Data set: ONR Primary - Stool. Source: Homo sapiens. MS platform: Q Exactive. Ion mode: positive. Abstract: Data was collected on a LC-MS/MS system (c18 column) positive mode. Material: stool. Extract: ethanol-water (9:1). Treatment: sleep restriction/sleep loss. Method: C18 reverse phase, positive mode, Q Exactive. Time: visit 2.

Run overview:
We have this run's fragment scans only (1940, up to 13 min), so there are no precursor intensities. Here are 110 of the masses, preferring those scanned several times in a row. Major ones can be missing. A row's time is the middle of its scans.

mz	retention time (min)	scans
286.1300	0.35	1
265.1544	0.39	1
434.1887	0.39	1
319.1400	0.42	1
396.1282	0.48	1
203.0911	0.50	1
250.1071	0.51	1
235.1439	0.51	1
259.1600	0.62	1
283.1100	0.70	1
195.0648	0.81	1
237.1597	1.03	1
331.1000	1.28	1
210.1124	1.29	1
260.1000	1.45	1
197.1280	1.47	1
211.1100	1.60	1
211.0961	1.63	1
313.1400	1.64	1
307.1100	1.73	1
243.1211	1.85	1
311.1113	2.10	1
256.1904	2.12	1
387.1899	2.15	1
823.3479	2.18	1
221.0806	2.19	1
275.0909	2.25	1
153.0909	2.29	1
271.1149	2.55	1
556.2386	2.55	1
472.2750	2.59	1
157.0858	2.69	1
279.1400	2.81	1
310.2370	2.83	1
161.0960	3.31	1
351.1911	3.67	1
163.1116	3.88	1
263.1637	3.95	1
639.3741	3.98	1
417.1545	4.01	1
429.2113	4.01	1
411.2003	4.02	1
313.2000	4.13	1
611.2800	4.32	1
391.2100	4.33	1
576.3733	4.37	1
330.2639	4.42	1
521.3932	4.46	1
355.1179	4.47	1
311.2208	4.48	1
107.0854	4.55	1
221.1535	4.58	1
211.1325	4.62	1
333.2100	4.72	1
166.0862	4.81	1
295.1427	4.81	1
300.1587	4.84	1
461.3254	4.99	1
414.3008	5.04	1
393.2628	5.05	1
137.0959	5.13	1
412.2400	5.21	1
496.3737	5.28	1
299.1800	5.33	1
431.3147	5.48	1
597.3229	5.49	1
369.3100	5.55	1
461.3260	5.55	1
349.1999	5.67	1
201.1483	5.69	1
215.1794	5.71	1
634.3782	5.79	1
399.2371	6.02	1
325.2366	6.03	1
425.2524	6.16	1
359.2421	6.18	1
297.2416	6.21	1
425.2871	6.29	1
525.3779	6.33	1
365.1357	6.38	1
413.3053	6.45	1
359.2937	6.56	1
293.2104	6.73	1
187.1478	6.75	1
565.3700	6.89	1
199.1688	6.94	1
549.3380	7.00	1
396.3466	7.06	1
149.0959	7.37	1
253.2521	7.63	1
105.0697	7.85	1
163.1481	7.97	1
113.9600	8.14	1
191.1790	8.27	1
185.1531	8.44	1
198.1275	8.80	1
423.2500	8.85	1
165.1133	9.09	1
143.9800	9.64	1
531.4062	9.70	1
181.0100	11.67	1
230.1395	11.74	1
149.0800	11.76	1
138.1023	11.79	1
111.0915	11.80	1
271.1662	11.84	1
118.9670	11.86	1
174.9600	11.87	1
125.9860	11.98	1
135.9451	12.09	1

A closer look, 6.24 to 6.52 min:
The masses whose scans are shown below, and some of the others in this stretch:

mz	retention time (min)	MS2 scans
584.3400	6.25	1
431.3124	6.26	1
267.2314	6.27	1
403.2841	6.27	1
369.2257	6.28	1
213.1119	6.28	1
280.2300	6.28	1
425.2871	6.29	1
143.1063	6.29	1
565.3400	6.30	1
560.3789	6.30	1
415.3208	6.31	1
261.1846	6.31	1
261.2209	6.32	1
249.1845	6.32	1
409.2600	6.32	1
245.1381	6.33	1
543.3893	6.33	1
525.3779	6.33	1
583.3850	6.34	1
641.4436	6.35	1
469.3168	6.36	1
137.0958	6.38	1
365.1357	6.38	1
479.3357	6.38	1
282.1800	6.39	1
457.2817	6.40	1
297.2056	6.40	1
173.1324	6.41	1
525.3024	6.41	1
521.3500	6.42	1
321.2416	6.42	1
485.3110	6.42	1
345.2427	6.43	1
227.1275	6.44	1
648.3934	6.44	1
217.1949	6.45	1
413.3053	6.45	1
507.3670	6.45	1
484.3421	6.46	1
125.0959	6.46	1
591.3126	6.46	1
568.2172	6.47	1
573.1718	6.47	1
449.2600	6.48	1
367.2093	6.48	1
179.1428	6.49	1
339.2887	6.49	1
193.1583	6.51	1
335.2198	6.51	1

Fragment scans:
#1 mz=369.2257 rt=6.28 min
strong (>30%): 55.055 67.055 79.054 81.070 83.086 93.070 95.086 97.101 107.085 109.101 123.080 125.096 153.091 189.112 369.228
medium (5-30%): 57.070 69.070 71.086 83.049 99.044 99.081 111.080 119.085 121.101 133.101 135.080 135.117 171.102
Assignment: Ion formula probably C20H33O6+. This scan alone may not settle the call.
Peak assignments: 369.228 = C20H33O6+ (precursor); 189.112 = C9H17O4+ (loss of C11H16O2); 171.102 = C9H15O3+ (loss of C11H18O3); 153.091 = C9H13O2+; 135.117 = C10H15+; 135.080 = C9H11O+; 133.101 = C10H13+; 125.096 = C8H13O+; 123.080 = C8H11O+; 119.085 = C9H11+; 111.080 = C7H11O+; 109.101 = C8H13+; 107.085 = C8H11+; 99.081 = C6H11O+; 99.044 = C5H7O2+; 97.101 = C7H13+; 95.086 = C7H11+; 93.070 = C7H9+; 83.086 = C6H11+; 83.049 = C5H7O+; 81.070 = C6H9+; 79.054 = C6H7+; 71.086 = C5H11+; 69.070 = C5H9+; 67.055 = C5H7+; 57.070 = C4H9+; 55.055 = C4H7+

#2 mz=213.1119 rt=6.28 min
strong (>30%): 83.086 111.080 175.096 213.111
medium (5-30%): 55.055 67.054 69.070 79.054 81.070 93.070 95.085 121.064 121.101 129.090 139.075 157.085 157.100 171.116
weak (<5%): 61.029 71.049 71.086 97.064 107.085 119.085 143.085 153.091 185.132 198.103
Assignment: C11H17O4+; most likely C11H16O4 as [M+H]+. No structure assigned.
Possible structures (probability): 8-oxo-8-prop-2-ynoxyoctanoic acid, C#CCOC(=O)CCCCCCC(=O)O as [M+H]+ 29%; 8-(oxiran-2-ylmethoxy)-8-oxooctanoic acid, O=C(O)CCCCCCC(=O)OCC1CO1 as [M+H-H2O]+ 7%; something else 64%
Peak assignments: 213.111 = C11H17O4+ (precursor); 175.096 = C8H15O4+ (loss of C3H2); 157.085 = C8H13O3+ (loss of C3H4O); 139.075 = C8H11O2+ (loss of C3H6O2); 129.090 = C7H13O2+ (loss of C4H4O2); 121.064 = C8H9O+ (loss of C3H8O3); 119.085 = C9H11+ (loss of C2H6O4); 111.080 = C7H11O+ (loss of C4H6O3); 107.085 = C8H11+ (loss of C3H6O4); 97.064 = C6H9O+ (loss of C5H8O3); 95.085 = C7H11+ (loss of C4H6O4); 93.070 = C7H9+ (loss of C4H8O4); 83.086 = C6H11+ (loss of C5H6O4); 81.070 = C6H9+ (loss of C5H8O4); 79.054 = C6H7+ (loss of C5H10O4); 71.086 = C5H11+ (loss of C6H6O4); 71.049 = C4H7O+ (loss of C7H10O3); 69.070 = C5H9+ (loss of C6H8O4); 67.054 = C5H7+ (loss of C6H10O4); 61.029 = C2H5O2+ (loss of C9H12O2); 55.055 = C4H7+ (loss of C7H10O4)

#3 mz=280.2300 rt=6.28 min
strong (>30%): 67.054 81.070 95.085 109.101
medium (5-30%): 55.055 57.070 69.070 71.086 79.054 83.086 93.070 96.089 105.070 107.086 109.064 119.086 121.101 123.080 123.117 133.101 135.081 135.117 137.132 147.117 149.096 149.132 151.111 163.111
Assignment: Small ions: 79.054 C6H7+, 71.086 C5H11+, 69.070 C5H9+, 67.054 C5H7+, 57.070 C4H9+, 55.055 C4H7+. Formula: undetermined. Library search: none.

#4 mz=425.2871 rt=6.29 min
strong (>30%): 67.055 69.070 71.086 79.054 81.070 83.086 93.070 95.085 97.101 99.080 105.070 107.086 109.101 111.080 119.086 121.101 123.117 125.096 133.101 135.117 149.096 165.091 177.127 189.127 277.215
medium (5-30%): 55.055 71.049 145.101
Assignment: Ion formula probably C24H41O6+. This scan alone may not settle the call.
Peak assignments: 277.215 = C18H29O2+ (loss of C6H12O4); 189.127 = C13H17O+; 177.127 = C12H17O+; 165.091 = C10H13O2+; 149.096 = C10H13O+; 145.101 = C11H13+; 135.117 = C10H15+; 133.101 = C10H13+; 125.096 = C8H13O+; 123.117 = C9H15+; 119.086 = C9H11+; 111.080 = C7H11O+; 109.101 = C8H13+; 107.086 = C8H11+; 105.070 = C8H9+; 99.080 = C6H11O+; 97.101 = C7H13+; 95.085 = C7H11+; 93.070 = C7H9+; 83.086 = C6H11+; 81.070 = C6H9+; 79.054 = C6H7+; 71.086 = C5H11+; 71.049 = C4H7O+; 69.070 = C5H9+; 67.055 = C5H7+; 55.055 = C4H7+

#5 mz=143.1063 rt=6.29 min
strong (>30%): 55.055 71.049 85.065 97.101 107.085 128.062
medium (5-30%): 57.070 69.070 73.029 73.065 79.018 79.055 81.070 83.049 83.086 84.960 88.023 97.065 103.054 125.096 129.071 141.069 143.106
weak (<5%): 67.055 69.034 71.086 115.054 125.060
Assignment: Composition C8H15O2+; not identified further.
Peak assignments: 143.106 = C8H15O2+ (precursor); 125.096 = C8H13O+ (loss of H2O); 107.085 = C8H11+ (loss of 2 H2O); 97.101 = C7H13+ (loss of CH2O2); 97.065 = C6H9O+ (loss of C2H6O); 85.065 = C5H9O+ (loss of C3H6O); 83.086 = C6H11+ (loss of C2H4O2); 83.049 = C5H7O+ (loss of C3H8O); 81.070 = C6H9+ (loss of C2H6O2); 79.055 = C6H7+; 73.065 = C4H9O+ (loss of C4H6O); 73.029 = C3H5O2+ (loss of C5H10); 71.086 = C5H11+ (loss of C3H4O2); 71.049 = C4H7O+ (loss of C4H8O); 69.070 = C5H9+ (loss of C3H6O2); 57.070 = C4H9+ (loss of C4H6O2); 55.055 = C4H7+ (loss of C4H8O2)

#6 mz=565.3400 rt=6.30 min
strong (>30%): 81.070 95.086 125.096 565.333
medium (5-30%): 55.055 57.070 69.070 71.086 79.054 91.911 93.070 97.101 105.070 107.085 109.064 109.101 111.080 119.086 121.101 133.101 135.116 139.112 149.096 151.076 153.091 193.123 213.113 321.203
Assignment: Small ions: 153.091 C9H13O2+, 151.076 C9H11O2+, 149.096 C10H13O+, 139.112 C9H15O+, 135.116 C10H15+, 133.101 C10H13+, 125.096 C8H13O+, 119.086 C9H11+, 111.080 C7H11O+, 109.101 C8H13+, 109.064 C7H9O+, 107.085 C8H11+, 105.070 C8H9+, 97.101 C7H13+, 95.086 C7H11+, 93.070 C7H9+, 81.070 C6H9+, 79.054 C6H7+, 71.086 C5H11+, 69.070 C5H9+, 57.070 C4H9+, 55.055 C4H7+. Formula: undetermined. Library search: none.

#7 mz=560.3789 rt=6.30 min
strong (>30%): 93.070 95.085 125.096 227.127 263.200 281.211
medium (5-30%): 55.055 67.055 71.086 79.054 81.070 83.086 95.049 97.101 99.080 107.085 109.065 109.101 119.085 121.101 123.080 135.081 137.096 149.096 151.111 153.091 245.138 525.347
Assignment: Tentative formulas, best first: C29H54NO9+ 0.80. Under C29H54NO9+: assigned product ions: 281.211 C17H29O3+, 263.200 C17H27O2+, 245.138 C12H21O5+, 227.127 C12H19O4+, 153.091 C9H13O2+, 151.111 C10H15O+, 149.096 C10H13O+, 137.096 C9H13O+, 135.081 C9H11O+, 125.096 C8H13O+, 123.080 C8H11O+, 119.085 C9H11+, 109.101 C8H13+, 109.065 C7H9O+, 107.085 C8H11+, 99.080 C6H11O+, 97.101 C7H13+, 95.085 C7H11+, 95.049 C6H7O+, 93.070 C7H9+, 83.086 C6H11+, 81.070 C6H9+, 79.054 C6H7+, 71.086 C5H11+, 67.055 C5H7+, 55.055 C4H7+. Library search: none. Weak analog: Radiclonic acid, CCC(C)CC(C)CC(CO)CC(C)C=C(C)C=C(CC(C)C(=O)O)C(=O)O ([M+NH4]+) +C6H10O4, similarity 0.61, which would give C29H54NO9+.

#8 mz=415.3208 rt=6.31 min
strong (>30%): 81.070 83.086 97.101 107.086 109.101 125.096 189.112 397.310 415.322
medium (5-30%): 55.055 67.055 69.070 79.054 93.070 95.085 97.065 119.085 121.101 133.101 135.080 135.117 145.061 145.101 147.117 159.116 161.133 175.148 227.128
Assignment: C27H43O3+; most likely C27H46O5 as [M+H-2H2O]+. No structure assigned.
Peak assignments: 415.322 = C27H43O3+ (precursor); 397.310 = C27H41O2+ (loss of H2O); 175.148 = C13H19+; 161.133 = C12H17+; 159.116 = C12H15+; 147.117 = C11H15+; 145.101 = C11H13+; 135.117 = C10H15+; 135.080 = C9H11O+; 133.101 = C10H13+; 125.096 = C8H13O+; 119.085 = C9H11+; 109.101 = C8H13+; 107.086 = C8H11+; 97.101 = C7H13+; 97.065 = C6H9O+; 95.085 = C7H11+; 93.070 = C7H9+; 83.086 = C6H11+; 81.070 = C6H9+; 79.054 = C6H7+; 69.070 = C5H9+; 67.055 = C5H7+; 55.055 = C4H7+

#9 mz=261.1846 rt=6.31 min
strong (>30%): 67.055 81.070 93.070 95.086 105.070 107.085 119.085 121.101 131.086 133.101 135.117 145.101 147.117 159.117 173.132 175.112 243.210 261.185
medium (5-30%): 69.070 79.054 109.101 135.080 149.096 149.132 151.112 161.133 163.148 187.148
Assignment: Composition C17H25O2+; not identified further.
Peak assignments: 261.185 = C17H25O2+ (precursor); 187.148 = C14H19+ (loss of C3H6O2); 175.112 = C12H15O+ (loss of C5H10O); 173.132 = C13H17+ (loss of C4H8O2); 163.148 = C12H19+ (loss of C5H6O2); 161.133 = C12H17+ (loss of C5H8O2); 159.117 = C12H15+ (loss of C5H10O2); 151.112 = C10H15O+ (loss of C7H10O); 149.132 = C11H17+ (loss of C6H8O2); 149.096 = C10H13O+ (loss of C7H12O); 147.117 = C11H15+ (loss of C6H10O2); 145.101 = C11H13+ (loss of C6H12O2); 135.117 = C10H15+ (loss of C7H10O2); 135.080 = C9H11O+ (loss of C8H14O); 133.101 = C10H13+ (loss of C7H12O2); 131.086 = C10H11+ (loss of C7H14O2); 119.085 = C9H11+ (loss of C8H14O2); 109.101 = C8H13+ (loss of C9H12O2); 107.085 = C8H11+ (loss of C9H14O2); 105.070 = C8H9+ (loss of C9H16O2); 95.086 = C7H11+ (loss of C10H14O2); 93.070 = C7H9+ (loss of C10H16O2); 81.070 = C6H9+ (loss of C11H16O2); 79.054 = C6H7+ (loss of C11H18O2); 69.070 = C5H9+ (loss of C12H16O2); 67.055 = C5H7+ (loss of C12H18O2)

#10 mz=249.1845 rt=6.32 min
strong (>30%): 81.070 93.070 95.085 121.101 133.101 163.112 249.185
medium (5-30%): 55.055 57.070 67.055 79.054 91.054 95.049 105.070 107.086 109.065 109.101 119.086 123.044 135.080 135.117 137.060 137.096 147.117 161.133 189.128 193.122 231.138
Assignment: Composition C16H25O2+; not identified further.
Peak assignments: 249.185 = C16H25O2+ (precursor); 193.122 = C12H17O2+ (loss of C4H8); 189.128 = C13H17O+ (loss of C3H8O); 163.112 = C11H15O+ (loss of C5H10O); 161.133 = C12H17+ (loss of C4H8O2); 147.117 = C11H15+ (loss of C5H10O2); 137.096 = C9H13O+ (loss of C7H12O); 137.060 = C8H9O2+ (loss of C8H16); 135.117 = C10H15+ (loss of C6H10O2); 135.080 = C9H11O+ (loss of C7H14O); 133.101 = C10H13+ (loss of C6H12O2); 123.044 = C7H7O2+ (loss of C9H18); 119.086 = C9H11+ (loss of C7H14O2); 109.101 = C8H13+ (loss of C8H12O2); 109.065 = C7H9O+ (loss of C9H16O); 107.086 = C8H11+ (loss of C8H14O2); 105.070 = C8H9+ (loss of C8H16O2); 95.085 = C7H11+ (loss of C9H14O2); 95.049 = C6H7O+ (loss of C10H18O); 93.070 = C7H9+ (loss of C9H16O2); 91.054 = C7H7+ (loss of C9H18O2); 81.070 = C6H9+ (loss of C10H16O2); 79.054 = C6H7+ (loss of C10H18O2); 67.055 = C5H7+ (loss of C11H18O2); 57.070 = C4H9+ (loss of C12H16O2); 55.055 = C4H7+ (loss of C12H18O2)

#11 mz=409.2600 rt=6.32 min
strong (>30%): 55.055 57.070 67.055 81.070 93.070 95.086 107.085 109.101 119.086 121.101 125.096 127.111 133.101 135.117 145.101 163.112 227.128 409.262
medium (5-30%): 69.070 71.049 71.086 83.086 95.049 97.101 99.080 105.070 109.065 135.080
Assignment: Small ions: 163.112 C11H15O+, 145.101 C11H13+, 135.117 C10H15+, 135.080 C9H11O+, 133.101 C10H13+, 125.096 C8H13O+, 119.086 C9H11+, 109.101 C8H13+, 109.065 C7H9O+, 107.085 C8H11+, 105.070 C8H9+, 99.080 C6H11O+, 97.101 C7H13+, 95.086 C7H11+, 95.049 C6H7O+, 93.070 C7H9+, 83.086 C6H11+, 81.070 C6H9+, 71.086 C5H11+, 71.049 C4H7O+, 69.070 C5H9+, 67.055 C5H7+, 57.070 C4H9+, 55.055 C4H7+. Tentative formulas, best first: C20H41O6S+ 0.09. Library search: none.

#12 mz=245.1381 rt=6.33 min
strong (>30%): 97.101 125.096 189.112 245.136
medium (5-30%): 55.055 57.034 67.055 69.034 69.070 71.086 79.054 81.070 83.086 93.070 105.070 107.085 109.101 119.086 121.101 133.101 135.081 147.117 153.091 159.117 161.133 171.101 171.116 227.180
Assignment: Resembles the [M+H]+ spectrum of Diethyl 2-methyl-3-oxosuccinate (CCOC(=O)C(=O)C(C)C(=O)OCC, m/z 203.0914); the precursor differs by +C3H6. 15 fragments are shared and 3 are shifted. Likely C12H20O5, observed as [M+H]+. The scaffold is a hypothesis.
Peak assignments: 245.136 = C12H21O5+ (precursor); 189.112 = C9H17O4+ (loss of C3H4O); 171.101 = C9H15O3+ (loss of C3H6O2); 153.091 = C9H13O2+ (loss of C3H8O3); 135.081 = C9H11O+; 125.096 = C8H13O+ (loss of C4H8O4); 109.101 = C8H13+ (loss of C4H8O5); 107.085 = C8H11+ (loss of C4H10O5); 97.101 = C7H13+ (loss of C5H8O5); 93.070 = C7H9+ (loss of C5H12O5); 83.086 = C6H11+ (loss of C6H10O5); 81.070 = C6H9+ (loss of C6H12O5); 79.054 = C6H7+ (loss of C6H14O5); 69.070 = C5H9+ (loss of C7H12O5); 69.034 = C4H5O+ (loss of C8H16O4); 67.055 = C5H7+ (loss of C7H14O5); 57.034 = C3H5O+ (loss of C9H16O4); 55.055 = C4H7+ (loss of C8H14O5)

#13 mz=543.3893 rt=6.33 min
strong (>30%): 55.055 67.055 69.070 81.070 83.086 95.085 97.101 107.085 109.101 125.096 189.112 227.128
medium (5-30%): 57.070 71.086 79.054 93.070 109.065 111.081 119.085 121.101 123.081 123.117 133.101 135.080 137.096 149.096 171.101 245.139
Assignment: Ion formula probably C30H55O8+.
Peak assignments: 245.139 = C12H21O5+; 227.128 = C12H19O4+; 189.112 = C9H17O4+; 171.101 = C9H15O3+; 149.096 = C10H13O+; 137.096 = C9H13O+; 135.080 = C9H11O+; 133.101 = C10H13+; 125.096 = C8H13O+; 123.117 = C9H15+; 123.081 = C8H11O+; 119.085 = C9H11+; 111.081 = C7H11O+; 109.101 = C8H13+; 109.065 = C7H9O+; 107.085 = C8H11+; 97.101 = C7H13+; 95.085 = C7H11+; 93.070 = C7H9+; 83.086 = C6H11+; 81.070 = C6H9+; 79.054 = C6H7+; 71.086 = C5H11+; 69.070 = C5H9+; 67.055 = C5H7+; 57.070 = C4H9+; 55.055 = C4H7+

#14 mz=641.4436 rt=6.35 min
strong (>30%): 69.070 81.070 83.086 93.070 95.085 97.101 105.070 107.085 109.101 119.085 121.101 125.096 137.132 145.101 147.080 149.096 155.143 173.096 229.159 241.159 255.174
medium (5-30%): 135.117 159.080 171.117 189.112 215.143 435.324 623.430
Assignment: Small ions: 171.117 C13H15+, 155.143 C10H19O+, 149.096 C10H13O+, 145.101 C11H13+, 137.132 C10H17+, 135.117 C10H15+, 125.096 C8H13O+, 119.085 C9H11+, 109.101 C8H13+, 107.085 C8H11+, 105.070 C8H9+, 97.101 C7H13+, 95.085 C7H11+, 93.070 C7H9+, 83.086 C6H11+, 81.070 C6H9+, 69.070 C5H9+. Tentative formulas, best first: C32H65O12+ 0.33; C36H65O7S+ 0.18. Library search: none.

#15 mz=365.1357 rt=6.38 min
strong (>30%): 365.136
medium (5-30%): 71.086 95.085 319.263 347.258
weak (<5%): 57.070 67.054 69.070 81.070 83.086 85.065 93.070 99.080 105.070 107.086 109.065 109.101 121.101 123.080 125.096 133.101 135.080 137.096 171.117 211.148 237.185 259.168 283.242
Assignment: Composition C20H22NaO5+; not identified further. This ion alone may not settle the call.
Peak assignments: 365.136 = C20H22NaO5+ (precursor); 211.148 = C16H19+ (loss of C4H3NaO5); 171.117 = C13H15+ (loss of C7H7NaO5); 137.096 = C9H13O+; 135.080 = C9H11O+; 133.101 = C10H13+; 125.096 = C8H13O+; 123.080 = C8H11O+; 109.101 = C8H13+; 109.065 = C7H9O+; 107.086 = C8H11+; 105.070 = C8H9+; 99.080 = C6H11O+; 95.085 = C7H11+; 93.070 = C7H9+; 85.065 = C5H9O+; 83.086 = C6H11+; 81.070 = C6H9+; 71.086 = C5H11+; 69.070 = C5H9+; 67.054 = C5H7+; 57.070 = C4H9+

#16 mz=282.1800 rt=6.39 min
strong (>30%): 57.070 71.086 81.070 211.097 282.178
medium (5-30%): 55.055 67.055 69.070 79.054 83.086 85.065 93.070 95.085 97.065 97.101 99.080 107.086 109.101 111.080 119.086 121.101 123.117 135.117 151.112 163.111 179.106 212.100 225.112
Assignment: Small ions: 163.111 C11H15O+, 151.112 C10H15O+, 135.117 C10H15+, 123.117 C9H15+, 119.086 C9H11+, 111.080 C7H11O+, 109.101 C8H13+, 107.086 C8H11+, 99.080 C6H11O+, 97.101 C7H13+, 97.065 C6H9O+, 95.085 C7H11+, 93.070 C7H9+, 85.065 C5H9O+, 83.086 C6H11+, 81.070 C6H9+, 79.054 C6H7+, 71.086 C5H11+, 69.070 C5H9+, 67.055 C5H7+, 57.070 C4H9+, 55.055 C4H7+. Formula: undetermined. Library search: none.

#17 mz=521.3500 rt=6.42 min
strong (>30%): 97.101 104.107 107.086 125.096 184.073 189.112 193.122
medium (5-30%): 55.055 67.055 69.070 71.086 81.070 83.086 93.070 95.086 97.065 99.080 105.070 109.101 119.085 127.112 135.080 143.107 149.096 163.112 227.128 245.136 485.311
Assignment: Small ions: 163.112 C11H15O+, 149.096 C10H13O+, 143.107 C8H15O2+, 135.080 C9H11O+, 127.112 C8H15O+, 125.096 C8H13O+, 119.085 C9H11+, 109.101 C8H13+, 107.086 C8H11+, 105.070 C8H9+, 104.107 C5H14NO+, 99.080 C6H11O+, 97.101 C7H13+, 97.065 C6H9O+, 95.086 C7H11+, 93.070 C7H9+, 83.086 C6H11+, 81.070 C6H9+, 71.086 C5H11+, 69.070 C5H9+, 67.055 C5H7+, 55.055 C4H7+. Formula: undetermined. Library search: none.

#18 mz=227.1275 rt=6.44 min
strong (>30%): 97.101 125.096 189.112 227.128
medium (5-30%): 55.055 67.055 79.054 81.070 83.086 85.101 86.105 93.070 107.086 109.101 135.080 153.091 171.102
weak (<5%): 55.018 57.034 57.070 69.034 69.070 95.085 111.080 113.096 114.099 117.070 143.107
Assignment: Composition C12H19O4+; not identified further.
Peak assignments: 227.128 = C12H19O4+ (precursor); 189.112 = C9H17O4+ (loss of C3H2); 171.102 = C9H15O3+ (loss of C3H4O); 153.091 = C9H13O2+ (loss of C3H6O2); 143.107 = C8H15O2+ (loss of C4H4O2); 135.080 = C9H11O+ (loss of C3H8O3); 125.096 = C8H13O+ (loss of C4H6O3); 117.070 = C9H9+; 113.096 = C7H13O+ (loss of C5H6O3); 111.080 = C7H11O+ (loss of C5H8O3); 109.101 = C8H13+ (loss of C4H6O4); 107.086 = C8H11+ (loss of C4H8O4); 97.101 = C7H13+ (loss of C5H6O4); 95.085 = C7H11+ (loss of C5H8O4); 93.070 = C7H9+ (loss of C5H10O4); 85.101 = C6H13+ (loss of C6H6O4); 83.086 = C6H11+ (loss of C6H8O4); 81.070 = C6H9+ (loss of C6H10O4); 79.054 = C6H7+ (loss of C6H12O4); 69.070 = C5H9+ (loss of C7H10O4); 69.034 = C4H5O+ (loss of C8H14O3); 67.055 = C5H7+ (loss of C7H12O4); 57.070 = C4H9+ (loss of C8H10O4); 57.034 = C3H5O+ (loss of C9H14O3); 55.055 = C4H7+ (loss of C8H12O4); 55.018 = C3H3O+ (loss of C9H16O3)

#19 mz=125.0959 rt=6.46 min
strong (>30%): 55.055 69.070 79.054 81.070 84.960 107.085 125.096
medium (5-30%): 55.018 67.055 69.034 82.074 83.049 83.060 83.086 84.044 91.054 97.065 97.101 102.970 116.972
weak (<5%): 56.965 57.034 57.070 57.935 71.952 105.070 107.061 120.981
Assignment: Composition C8H13O+; not identified further.
Peak assignments: 125.096 = C8H13O+ (precursor); 107.085 = C8H11+ (loss of H2O); 97.101 = C7H13+ (loss of CO); 97.065 = C6H9O+ (loss of C2H4); 91.054 = C7H7+; 83.086 = C6H11+ (loss of C2H2O); 83.049 = C5H7O+ (loss of C3H6); 81.070 = C6H9+ (loss of C2H4O); 79.054 = C6H7+ (loss of C2H6O); 69.070 = C5H9+ (loss of C3H4O); 69.034 = C4H5O+ (loss of C4H8); 67.055 = C5H7+ (loss of C3H6O); 55.055 = C4H7+ (loss of C4H6O); 55.018 = C3H3O+ (loss of C5H10)

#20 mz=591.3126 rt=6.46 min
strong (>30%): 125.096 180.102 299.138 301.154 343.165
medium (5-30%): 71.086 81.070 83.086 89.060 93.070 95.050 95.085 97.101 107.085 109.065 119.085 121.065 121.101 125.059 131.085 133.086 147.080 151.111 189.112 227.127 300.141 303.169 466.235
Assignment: Ion formula probably C28H43N6O8+. This spectrum alone may not be enough to confirm it.
Peak assignments: 343.165 = C19H23N2O4+; 301.154 = C17H21N2O3+; 299.138 = C17H19N2O3+; 227.127 = C12H19O4+; 189.112 = C9H17O4+; 180.102 = C10H14NO2+; 151.111 = C10H15O+; 147.080 = C10H11O+; 131.085 = C10H11+; 125.096 = C8H13O+; 125.059 = C7H9O2+; 121.065 = C8H9O+; 119.085 = C9H11+; 109.065 = C7H9O+; 107.085 = C8H11+; 97.101 = C7H13+; 95.085 = C7H11+; 95.050 = C6H7O+; 93.070 = C7H9+; 83.086 = C6H11+; 81.070 = C6H9+; 71.086 = C5H11+

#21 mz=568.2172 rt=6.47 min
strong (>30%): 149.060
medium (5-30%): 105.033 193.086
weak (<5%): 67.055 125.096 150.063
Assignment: C30H34NO10+; most likely C30H30O10 as [M+NH4]+. No structure assigned.
Possible structures for C30H30O10 [M+NH4]+ (probability): O=C(OCCOCCOC(=O)c1ccccc1C(=O)OCCOCCOC(=O)c1ccccc1)c1ccccc1 (in silico) 18%; something else 82%
Peak assignments: 193.086 = C11H13O3+; 149.060 = C9H9O2+; 105.033 = C7H5O+

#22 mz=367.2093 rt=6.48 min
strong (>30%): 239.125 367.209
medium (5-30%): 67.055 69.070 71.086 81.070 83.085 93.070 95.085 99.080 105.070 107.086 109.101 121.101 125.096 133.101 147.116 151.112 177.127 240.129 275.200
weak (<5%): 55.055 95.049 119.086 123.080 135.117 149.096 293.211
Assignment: Small ions: 151.112 C10H15O+, 147.116 C11H15+, 133.101 C10H13+, 125.096 C8H13O+, 109.101 C8H13+, 107.086 C8H11+, 105.070 C8H9+, 99.080 C6H11O+, 95.085 C7H11+, 93.070 C7H9+, 83.085 C6H11+, 81.070 C6H9+, 71.086 C5H11+, 69.070 C5H9+, 67.055 C5H7+. Formula: undetermined. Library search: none.

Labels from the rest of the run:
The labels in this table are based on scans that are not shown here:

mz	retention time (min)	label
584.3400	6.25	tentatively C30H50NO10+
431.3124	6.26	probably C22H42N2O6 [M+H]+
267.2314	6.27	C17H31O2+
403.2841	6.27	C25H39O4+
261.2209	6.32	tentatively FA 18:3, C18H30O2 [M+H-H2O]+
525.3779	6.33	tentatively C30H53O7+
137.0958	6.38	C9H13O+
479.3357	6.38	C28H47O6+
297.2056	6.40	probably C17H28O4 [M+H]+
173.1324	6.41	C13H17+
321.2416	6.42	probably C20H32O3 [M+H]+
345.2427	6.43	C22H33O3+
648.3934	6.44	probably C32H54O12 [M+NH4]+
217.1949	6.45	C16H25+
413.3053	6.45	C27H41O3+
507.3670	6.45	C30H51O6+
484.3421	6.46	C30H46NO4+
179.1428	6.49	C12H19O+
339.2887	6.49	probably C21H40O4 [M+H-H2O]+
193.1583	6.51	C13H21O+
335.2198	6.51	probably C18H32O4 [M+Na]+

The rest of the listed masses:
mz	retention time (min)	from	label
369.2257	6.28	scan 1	tentatively C20H33O6+
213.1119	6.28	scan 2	probably C11H16O4 [M+H]+
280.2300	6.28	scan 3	unassigned
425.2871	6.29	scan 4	tentatively C24H41O6+
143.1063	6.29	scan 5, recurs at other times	C8H15O2+ (perhaps background, or a peak's tail)
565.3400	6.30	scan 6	unassigned
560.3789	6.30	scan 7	unassigned
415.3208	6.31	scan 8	probably C27H46O5 [M+H-2H2O]+
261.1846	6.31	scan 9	C17H25O2+
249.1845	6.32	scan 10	C16H25O2+
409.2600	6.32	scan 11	unassigned
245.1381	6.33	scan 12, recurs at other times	probably C12H20O5 [M+H]+ (perhaps background, or a peak's tail)
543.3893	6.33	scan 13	tentatively C30H55O8+
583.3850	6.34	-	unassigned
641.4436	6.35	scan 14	unassigned
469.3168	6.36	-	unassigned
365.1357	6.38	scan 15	probably C20H22NaO5+
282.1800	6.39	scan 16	unassigned
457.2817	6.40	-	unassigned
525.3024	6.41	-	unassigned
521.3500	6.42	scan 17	unassigned
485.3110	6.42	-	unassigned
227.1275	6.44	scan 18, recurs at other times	C12H19O4+ (perhaps background, or a peak's tail)
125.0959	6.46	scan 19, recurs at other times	C8H13O+ (perhaps background, or a peak's tail)
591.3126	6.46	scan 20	tentatively C28H43N6O8+
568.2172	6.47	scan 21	probably C30H30O10 [M+NH4]+
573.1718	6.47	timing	probably [M+Na]+ of the molecule that gives 568.2172 (C30H30O10)
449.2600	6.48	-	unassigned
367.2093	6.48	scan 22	unassigned

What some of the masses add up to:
- At 6.47 min, 2 masses probably come from one molecule, C30H30O10: 568.2172 [M+NH4]+ and 573.1718 [M+Na]+.